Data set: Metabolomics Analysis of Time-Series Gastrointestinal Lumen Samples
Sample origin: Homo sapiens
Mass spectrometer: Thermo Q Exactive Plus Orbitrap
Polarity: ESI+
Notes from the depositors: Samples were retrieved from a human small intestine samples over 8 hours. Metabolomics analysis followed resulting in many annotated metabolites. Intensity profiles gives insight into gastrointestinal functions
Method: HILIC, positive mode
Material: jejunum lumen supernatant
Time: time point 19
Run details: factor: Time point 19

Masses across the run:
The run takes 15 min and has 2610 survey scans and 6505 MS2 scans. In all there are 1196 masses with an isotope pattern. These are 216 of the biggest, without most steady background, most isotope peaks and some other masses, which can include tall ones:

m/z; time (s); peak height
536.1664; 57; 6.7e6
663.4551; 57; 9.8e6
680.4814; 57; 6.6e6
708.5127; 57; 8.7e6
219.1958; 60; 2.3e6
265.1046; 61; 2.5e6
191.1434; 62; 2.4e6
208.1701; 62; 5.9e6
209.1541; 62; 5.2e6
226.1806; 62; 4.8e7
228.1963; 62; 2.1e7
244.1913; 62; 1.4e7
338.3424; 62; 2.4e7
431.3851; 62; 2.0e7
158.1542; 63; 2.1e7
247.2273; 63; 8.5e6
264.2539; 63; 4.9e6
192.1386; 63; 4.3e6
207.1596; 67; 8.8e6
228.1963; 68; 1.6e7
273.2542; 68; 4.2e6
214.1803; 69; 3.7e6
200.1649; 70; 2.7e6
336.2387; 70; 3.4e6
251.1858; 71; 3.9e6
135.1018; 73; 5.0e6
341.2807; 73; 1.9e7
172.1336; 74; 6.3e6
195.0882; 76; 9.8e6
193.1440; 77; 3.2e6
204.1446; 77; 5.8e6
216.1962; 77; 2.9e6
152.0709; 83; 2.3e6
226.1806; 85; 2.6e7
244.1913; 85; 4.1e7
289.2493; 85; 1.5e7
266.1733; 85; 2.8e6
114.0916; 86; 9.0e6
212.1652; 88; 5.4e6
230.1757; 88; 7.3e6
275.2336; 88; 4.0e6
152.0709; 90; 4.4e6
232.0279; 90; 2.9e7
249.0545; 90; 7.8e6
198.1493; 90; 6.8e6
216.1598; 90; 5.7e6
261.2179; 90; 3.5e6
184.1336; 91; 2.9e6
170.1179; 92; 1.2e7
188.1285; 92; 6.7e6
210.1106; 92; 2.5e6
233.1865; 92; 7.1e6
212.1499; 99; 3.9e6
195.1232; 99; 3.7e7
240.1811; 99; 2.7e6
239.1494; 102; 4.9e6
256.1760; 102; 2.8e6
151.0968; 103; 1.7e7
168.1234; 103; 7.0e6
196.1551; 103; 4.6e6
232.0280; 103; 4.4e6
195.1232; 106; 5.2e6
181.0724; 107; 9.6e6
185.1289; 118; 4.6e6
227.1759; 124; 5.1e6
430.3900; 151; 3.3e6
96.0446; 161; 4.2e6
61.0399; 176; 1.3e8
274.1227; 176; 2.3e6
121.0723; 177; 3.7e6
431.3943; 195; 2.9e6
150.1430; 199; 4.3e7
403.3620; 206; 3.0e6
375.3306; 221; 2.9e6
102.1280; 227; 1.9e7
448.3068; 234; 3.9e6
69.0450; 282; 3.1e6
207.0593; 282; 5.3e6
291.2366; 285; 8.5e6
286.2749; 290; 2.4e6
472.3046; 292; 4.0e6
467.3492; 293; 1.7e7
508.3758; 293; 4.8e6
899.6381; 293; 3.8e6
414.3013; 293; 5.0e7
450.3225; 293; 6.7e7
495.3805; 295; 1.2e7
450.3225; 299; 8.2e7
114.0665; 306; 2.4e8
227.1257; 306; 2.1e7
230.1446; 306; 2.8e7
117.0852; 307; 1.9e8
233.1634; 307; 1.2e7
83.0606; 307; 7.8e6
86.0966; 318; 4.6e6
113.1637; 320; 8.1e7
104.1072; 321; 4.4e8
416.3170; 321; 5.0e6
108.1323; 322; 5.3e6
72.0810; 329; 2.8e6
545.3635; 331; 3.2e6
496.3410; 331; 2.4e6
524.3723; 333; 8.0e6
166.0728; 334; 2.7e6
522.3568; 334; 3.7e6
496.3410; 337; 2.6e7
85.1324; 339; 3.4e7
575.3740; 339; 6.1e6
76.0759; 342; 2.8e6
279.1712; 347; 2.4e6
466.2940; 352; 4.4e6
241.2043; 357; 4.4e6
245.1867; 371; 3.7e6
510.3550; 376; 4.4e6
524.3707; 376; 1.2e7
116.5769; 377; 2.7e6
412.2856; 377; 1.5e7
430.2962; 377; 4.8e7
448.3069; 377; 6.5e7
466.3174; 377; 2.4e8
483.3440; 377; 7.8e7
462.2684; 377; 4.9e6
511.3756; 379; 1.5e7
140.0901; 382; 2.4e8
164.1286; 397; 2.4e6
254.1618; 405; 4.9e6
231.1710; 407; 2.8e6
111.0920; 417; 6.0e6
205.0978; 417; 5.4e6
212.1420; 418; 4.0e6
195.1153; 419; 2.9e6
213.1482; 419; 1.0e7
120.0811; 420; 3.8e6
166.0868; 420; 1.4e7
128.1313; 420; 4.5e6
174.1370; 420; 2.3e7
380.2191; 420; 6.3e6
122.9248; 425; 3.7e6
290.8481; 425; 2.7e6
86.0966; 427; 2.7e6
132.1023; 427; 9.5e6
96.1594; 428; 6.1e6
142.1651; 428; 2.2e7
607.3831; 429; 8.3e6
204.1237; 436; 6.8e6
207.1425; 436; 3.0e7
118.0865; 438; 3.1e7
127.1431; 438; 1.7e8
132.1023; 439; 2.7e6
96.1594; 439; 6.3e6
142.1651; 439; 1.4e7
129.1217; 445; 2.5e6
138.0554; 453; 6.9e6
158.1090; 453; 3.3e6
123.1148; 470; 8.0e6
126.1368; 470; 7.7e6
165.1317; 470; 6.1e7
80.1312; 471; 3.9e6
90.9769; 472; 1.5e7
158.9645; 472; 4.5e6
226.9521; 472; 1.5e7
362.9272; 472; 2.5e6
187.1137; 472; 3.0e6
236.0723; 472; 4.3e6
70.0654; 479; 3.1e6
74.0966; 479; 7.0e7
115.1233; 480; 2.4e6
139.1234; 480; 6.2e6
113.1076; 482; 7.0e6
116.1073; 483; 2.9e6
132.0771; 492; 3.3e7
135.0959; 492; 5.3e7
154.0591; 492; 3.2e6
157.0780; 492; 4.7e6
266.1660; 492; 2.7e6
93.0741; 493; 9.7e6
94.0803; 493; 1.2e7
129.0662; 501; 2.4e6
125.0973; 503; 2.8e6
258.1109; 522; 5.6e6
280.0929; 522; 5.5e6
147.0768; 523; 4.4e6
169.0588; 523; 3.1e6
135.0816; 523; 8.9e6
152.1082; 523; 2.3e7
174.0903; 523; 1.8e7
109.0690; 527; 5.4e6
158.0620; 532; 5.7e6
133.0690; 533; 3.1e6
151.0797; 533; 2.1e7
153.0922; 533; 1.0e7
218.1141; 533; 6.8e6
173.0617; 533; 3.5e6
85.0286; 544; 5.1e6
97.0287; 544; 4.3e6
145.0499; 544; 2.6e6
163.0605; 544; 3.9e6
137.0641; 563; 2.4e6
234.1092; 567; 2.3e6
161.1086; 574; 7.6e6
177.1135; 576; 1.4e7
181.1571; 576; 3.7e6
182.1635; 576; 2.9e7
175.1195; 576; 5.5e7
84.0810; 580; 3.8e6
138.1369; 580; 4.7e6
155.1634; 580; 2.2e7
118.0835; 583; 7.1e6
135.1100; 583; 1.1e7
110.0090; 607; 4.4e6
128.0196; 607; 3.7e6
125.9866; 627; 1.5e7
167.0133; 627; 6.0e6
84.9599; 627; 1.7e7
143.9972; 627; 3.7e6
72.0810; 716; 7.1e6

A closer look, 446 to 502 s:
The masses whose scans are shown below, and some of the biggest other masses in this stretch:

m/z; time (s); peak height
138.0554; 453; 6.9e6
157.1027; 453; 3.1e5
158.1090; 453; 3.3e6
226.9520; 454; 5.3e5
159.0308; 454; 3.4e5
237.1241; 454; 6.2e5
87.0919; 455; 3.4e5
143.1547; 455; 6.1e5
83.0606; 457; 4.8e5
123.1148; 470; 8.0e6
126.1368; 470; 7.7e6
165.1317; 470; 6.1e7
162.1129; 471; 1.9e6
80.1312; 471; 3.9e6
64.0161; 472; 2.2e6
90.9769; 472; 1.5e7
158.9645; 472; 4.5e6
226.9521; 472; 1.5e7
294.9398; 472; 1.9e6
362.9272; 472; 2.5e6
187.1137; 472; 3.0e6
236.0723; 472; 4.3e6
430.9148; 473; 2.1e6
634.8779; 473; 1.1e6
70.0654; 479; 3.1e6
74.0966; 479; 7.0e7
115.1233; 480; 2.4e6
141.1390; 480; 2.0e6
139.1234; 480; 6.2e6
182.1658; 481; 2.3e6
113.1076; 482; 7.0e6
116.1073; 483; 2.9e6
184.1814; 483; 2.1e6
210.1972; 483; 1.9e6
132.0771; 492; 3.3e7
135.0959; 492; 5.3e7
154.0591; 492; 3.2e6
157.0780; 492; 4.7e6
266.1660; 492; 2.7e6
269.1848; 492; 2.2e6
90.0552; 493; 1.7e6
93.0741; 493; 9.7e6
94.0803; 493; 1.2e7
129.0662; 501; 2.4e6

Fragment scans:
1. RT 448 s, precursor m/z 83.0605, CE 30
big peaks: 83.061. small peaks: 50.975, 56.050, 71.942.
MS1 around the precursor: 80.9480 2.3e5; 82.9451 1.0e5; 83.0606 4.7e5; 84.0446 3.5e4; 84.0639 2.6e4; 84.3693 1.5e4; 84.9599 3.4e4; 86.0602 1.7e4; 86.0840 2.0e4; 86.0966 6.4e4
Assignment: Likely formula C4H6N2 ([M+H]+, ion C4H7N2+). Confidence 0.81.
Ranked candidates for C4H6N2 [M+H]+: 0.41 Fomepizole, Cc1cn[nH]c1; 0.12 1-Methylimidazole, Cn1ccnc1; 0.06 4-methylimidazole, Cc1cnc[nH]1; 0.41 none of these
Assigned peaks: 56.050 C3H6N+ loss of HCN; 83.061 precursor

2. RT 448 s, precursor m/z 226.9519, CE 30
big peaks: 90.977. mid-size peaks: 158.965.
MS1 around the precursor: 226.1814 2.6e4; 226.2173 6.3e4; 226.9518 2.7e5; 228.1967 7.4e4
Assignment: Reads as salt cluster ion. Confidence 0.65.

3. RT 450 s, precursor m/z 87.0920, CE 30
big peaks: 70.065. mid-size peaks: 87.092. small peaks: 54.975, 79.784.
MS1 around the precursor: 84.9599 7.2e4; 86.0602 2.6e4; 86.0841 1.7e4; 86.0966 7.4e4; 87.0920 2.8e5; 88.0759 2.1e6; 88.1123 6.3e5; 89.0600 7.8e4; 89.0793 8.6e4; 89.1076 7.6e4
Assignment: Likely formula C4H10N2 ([M+H]+, ion C4H11N2+). Confidence 0.71.
Assigned peaks: 70.065 C4H8N+ loss of NH3; 87.092 precursor

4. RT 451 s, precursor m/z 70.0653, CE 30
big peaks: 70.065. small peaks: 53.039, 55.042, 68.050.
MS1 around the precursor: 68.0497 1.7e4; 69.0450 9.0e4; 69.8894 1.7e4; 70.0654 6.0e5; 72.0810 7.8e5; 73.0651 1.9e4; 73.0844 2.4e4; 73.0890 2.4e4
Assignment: Composition C4H8N+; not identified further.

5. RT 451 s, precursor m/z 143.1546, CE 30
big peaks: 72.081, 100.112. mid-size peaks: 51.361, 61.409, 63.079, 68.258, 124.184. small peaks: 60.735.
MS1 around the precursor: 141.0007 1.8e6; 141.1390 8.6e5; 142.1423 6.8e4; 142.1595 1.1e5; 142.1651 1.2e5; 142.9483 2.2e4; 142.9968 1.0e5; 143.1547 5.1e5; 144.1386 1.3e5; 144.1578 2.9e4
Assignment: Composition C8H19N2+; not identified further. Confidence 0.99.
Assigned peaks: 72.081 C4H10N+ loss of C4H9N; 100.112 C6H14N+ loss of C2H5N

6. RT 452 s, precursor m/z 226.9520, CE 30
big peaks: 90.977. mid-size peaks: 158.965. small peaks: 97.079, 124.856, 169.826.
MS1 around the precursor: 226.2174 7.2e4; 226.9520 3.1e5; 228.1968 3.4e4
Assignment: Reads as salt cluster ion. Confidence 0.65.

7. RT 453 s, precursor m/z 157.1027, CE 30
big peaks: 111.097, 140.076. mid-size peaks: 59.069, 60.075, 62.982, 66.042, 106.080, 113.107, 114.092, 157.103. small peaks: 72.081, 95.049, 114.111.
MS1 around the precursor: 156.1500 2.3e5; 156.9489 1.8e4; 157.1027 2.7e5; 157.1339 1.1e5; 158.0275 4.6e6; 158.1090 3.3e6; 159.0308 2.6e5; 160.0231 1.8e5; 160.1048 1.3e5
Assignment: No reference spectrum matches. No confident formula. Neutral losses: NH3 to 140.076, CH2O2 to 111.097.

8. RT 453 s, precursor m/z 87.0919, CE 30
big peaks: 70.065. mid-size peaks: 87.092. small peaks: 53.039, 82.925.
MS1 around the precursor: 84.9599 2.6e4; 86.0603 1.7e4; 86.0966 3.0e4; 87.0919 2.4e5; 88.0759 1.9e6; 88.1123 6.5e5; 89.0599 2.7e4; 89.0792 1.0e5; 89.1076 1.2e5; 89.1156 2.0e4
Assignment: Likely formula C4H10N2 ([M+H]+, ion C4H11N2+). Confidence 0.85.
Ranked candidates for C4H10N2 [M+H]+: 0.19 2-methylcyclopropane-1,1-diamine, CC1CC1(N)N; 0.07 1-imino-2-methylpropan-2-amine, CC(C)(N)C=N; 0.06 3-iminobutan-2-amine, CC(=N)C(C)N; 0.04 2-methylpropanimidamide, CC(C)C(=N)N; 0.64 none of these
Assigned peaks: 70.065 C4H8N+ loss of NH3; 87.092 precursor

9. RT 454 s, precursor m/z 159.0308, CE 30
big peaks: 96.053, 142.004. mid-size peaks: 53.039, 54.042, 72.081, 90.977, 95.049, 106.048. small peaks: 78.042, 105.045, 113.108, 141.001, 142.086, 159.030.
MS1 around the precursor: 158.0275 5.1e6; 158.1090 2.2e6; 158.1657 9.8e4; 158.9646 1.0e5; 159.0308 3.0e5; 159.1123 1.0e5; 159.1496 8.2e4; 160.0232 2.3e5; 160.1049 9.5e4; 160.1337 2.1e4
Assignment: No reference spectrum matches. No confident formula. Neutral losses: NH3 to 142.004. Small ions: 95.049 C6H7O+, 53.039 C4H5+.

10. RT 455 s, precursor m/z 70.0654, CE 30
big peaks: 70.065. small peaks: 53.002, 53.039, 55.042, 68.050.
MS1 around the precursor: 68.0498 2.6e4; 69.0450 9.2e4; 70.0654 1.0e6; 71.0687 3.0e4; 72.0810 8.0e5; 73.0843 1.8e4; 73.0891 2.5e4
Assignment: Composition C4H8N+; not identified further.

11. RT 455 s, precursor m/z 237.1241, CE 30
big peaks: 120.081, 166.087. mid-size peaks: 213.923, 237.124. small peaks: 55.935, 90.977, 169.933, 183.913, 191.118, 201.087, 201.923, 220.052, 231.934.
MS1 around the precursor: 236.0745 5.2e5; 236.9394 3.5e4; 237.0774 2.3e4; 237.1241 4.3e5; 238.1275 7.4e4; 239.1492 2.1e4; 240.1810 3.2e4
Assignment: Likely formula C12H16N2O3 ([M+H]+, ion C12H17N2O3+). Confidence 0.97. Likely class: Carboxylic acids and derivatives.
Ranked candidates for C12H16N2O3 [M+H]+: 0.33 Ala-phe, CC(N)C(=O)NC(Cc1ccccc1)C(=O)O; 0.04 beta-Ala-Phe, NCCC(=O)NC(Cc1ccccc1)C(=O)O; 0.63 none of these
Assigned peaks: 120.081 C8H10N+ loss of C4H7NO3; 166.087 C9H12NO2+ loss of C3H5NO; 191.118 C11H15N2O+ loss of CH2O2; 237.124 precursor

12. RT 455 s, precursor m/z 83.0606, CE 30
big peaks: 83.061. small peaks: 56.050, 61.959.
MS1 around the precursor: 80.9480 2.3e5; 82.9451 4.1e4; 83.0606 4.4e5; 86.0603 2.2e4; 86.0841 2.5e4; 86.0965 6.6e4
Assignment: Likely formula C4H6N2 ([M+H]+, ion C4H7N2+). A better scan would help confirm this. Confidence 0.79.
Ranked candidates for C4H6N2 [M+H]+: 0.29 Fomepizole, Cc1cn[nH]c1; 0.07 1-Methylimidazole, Cn1ccnc1; 0.06 4-methylimidazole, Cc1cnc[nH]1; 0.58 none of these
Assigned peaks: 56.050 C3H6N+ loss of HCN; 83.061 precursor

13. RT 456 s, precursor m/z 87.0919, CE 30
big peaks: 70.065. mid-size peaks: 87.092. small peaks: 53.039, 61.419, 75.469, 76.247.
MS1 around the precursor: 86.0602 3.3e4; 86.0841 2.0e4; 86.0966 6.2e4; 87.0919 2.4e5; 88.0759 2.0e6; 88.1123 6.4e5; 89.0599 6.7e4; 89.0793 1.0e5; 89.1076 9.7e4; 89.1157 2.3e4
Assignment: Likely formula C4H10N2 ([M+H]+, ion C4H11N2+). A better scan would help confirm this. Confidence 0.77.
Ranked candidates for C4H10N2 [M+H]+: 0.12 2-methylcyclopropane-1,1-diamine, CC1CC1(N)N; 0.07 1-imino-2-methylpropan-2-amine, CC(C)(N)C=N; 0.05 3-iminobutan-2-amine, CC(=N)C(C)N; 0.03 2-methylpropanimidamide, CC(C)C(=N)N; 0.73 none of these
Assigned peaks: 70.065 C4H8N+ loss of NH3; 87.092 precursor

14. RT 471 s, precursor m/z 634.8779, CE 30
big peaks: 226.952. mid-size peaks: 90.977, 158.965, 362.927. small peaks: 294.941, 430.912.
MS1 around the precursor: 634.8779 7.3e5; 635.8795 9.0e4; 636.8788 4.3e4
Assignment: Reads as salt cluster ion. Confidence 0.80.

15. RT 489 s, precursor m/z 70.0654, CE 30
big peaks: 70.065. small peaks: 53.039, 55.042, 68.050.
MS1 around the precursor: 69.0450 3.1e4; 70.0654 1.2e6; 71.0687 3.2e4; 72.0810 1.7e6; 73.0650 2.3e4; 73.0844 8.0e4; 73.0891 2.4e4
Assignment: Composition C4H8N+; not identified further.

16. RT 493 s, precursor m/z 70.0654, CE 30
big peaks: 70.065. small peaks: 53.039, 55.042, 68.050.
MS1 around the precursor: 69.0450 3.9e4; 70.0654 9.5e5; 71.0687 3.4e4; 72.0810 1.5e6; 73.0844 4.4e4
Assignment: Composition C4H8N+; not identified further.

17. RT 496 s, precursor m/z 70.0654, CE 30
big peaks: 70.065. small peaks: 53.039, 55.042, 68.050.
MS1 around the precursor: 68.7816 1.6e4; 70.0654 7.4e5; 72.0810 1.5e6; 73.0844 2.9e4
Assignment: Composition C4H8N+; not identified further.

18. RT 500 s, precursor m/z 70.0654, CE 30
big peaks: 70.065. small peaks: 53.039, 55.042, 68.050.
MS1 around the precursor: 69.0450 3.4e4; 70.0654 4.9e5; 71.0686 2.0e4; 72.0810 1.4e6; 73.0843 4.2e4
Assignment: Composition C4H8N+; not identified further.

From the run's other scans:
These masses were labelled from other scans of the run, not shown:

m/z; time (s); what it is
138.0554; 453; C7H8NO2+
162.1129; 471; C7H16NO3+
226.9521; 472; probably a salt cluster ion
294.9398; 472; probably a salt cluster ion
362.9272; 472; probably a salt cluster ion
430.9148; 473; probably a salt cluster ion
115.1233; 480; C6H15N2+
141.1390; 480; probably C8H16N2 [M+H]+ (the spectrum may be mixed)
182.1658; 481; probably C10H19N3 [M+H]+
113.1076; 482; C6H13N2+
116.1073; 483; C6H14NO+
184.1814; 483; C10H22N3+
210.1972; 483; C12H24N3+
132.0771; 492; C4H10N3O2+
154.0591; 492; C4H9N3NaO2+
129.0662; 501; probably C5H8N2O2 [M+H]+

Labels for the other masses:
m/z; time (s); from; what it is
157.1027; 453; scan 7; unknown
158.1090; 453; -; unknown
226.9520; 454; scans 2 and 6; probably a salt cluster ion
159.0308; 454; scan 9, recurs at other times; unknown (perhaps background, or a peak's tail)
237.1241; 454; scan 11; probably C12H16N2O3 [M+H]+
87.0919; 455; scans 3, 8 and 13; probably C4H10N2 [M+H]+
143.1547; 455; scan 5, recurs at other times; C8H19N2+ (perhaps background, or a peak's tail)
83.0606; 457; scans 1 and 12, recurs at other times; probably C4H6N2 [M+H]+ (perhaps background, or a peak's tail)
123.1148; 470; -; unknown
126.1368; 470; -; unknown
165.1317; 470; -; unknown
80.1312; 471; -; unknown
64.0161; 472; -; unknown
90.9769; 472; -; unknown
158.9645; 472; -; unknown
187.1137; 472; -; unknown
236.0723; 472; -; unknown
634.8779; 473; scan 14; probably a salt cluster ion
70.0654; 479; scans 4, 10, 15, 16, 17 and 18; probably C4H8N+
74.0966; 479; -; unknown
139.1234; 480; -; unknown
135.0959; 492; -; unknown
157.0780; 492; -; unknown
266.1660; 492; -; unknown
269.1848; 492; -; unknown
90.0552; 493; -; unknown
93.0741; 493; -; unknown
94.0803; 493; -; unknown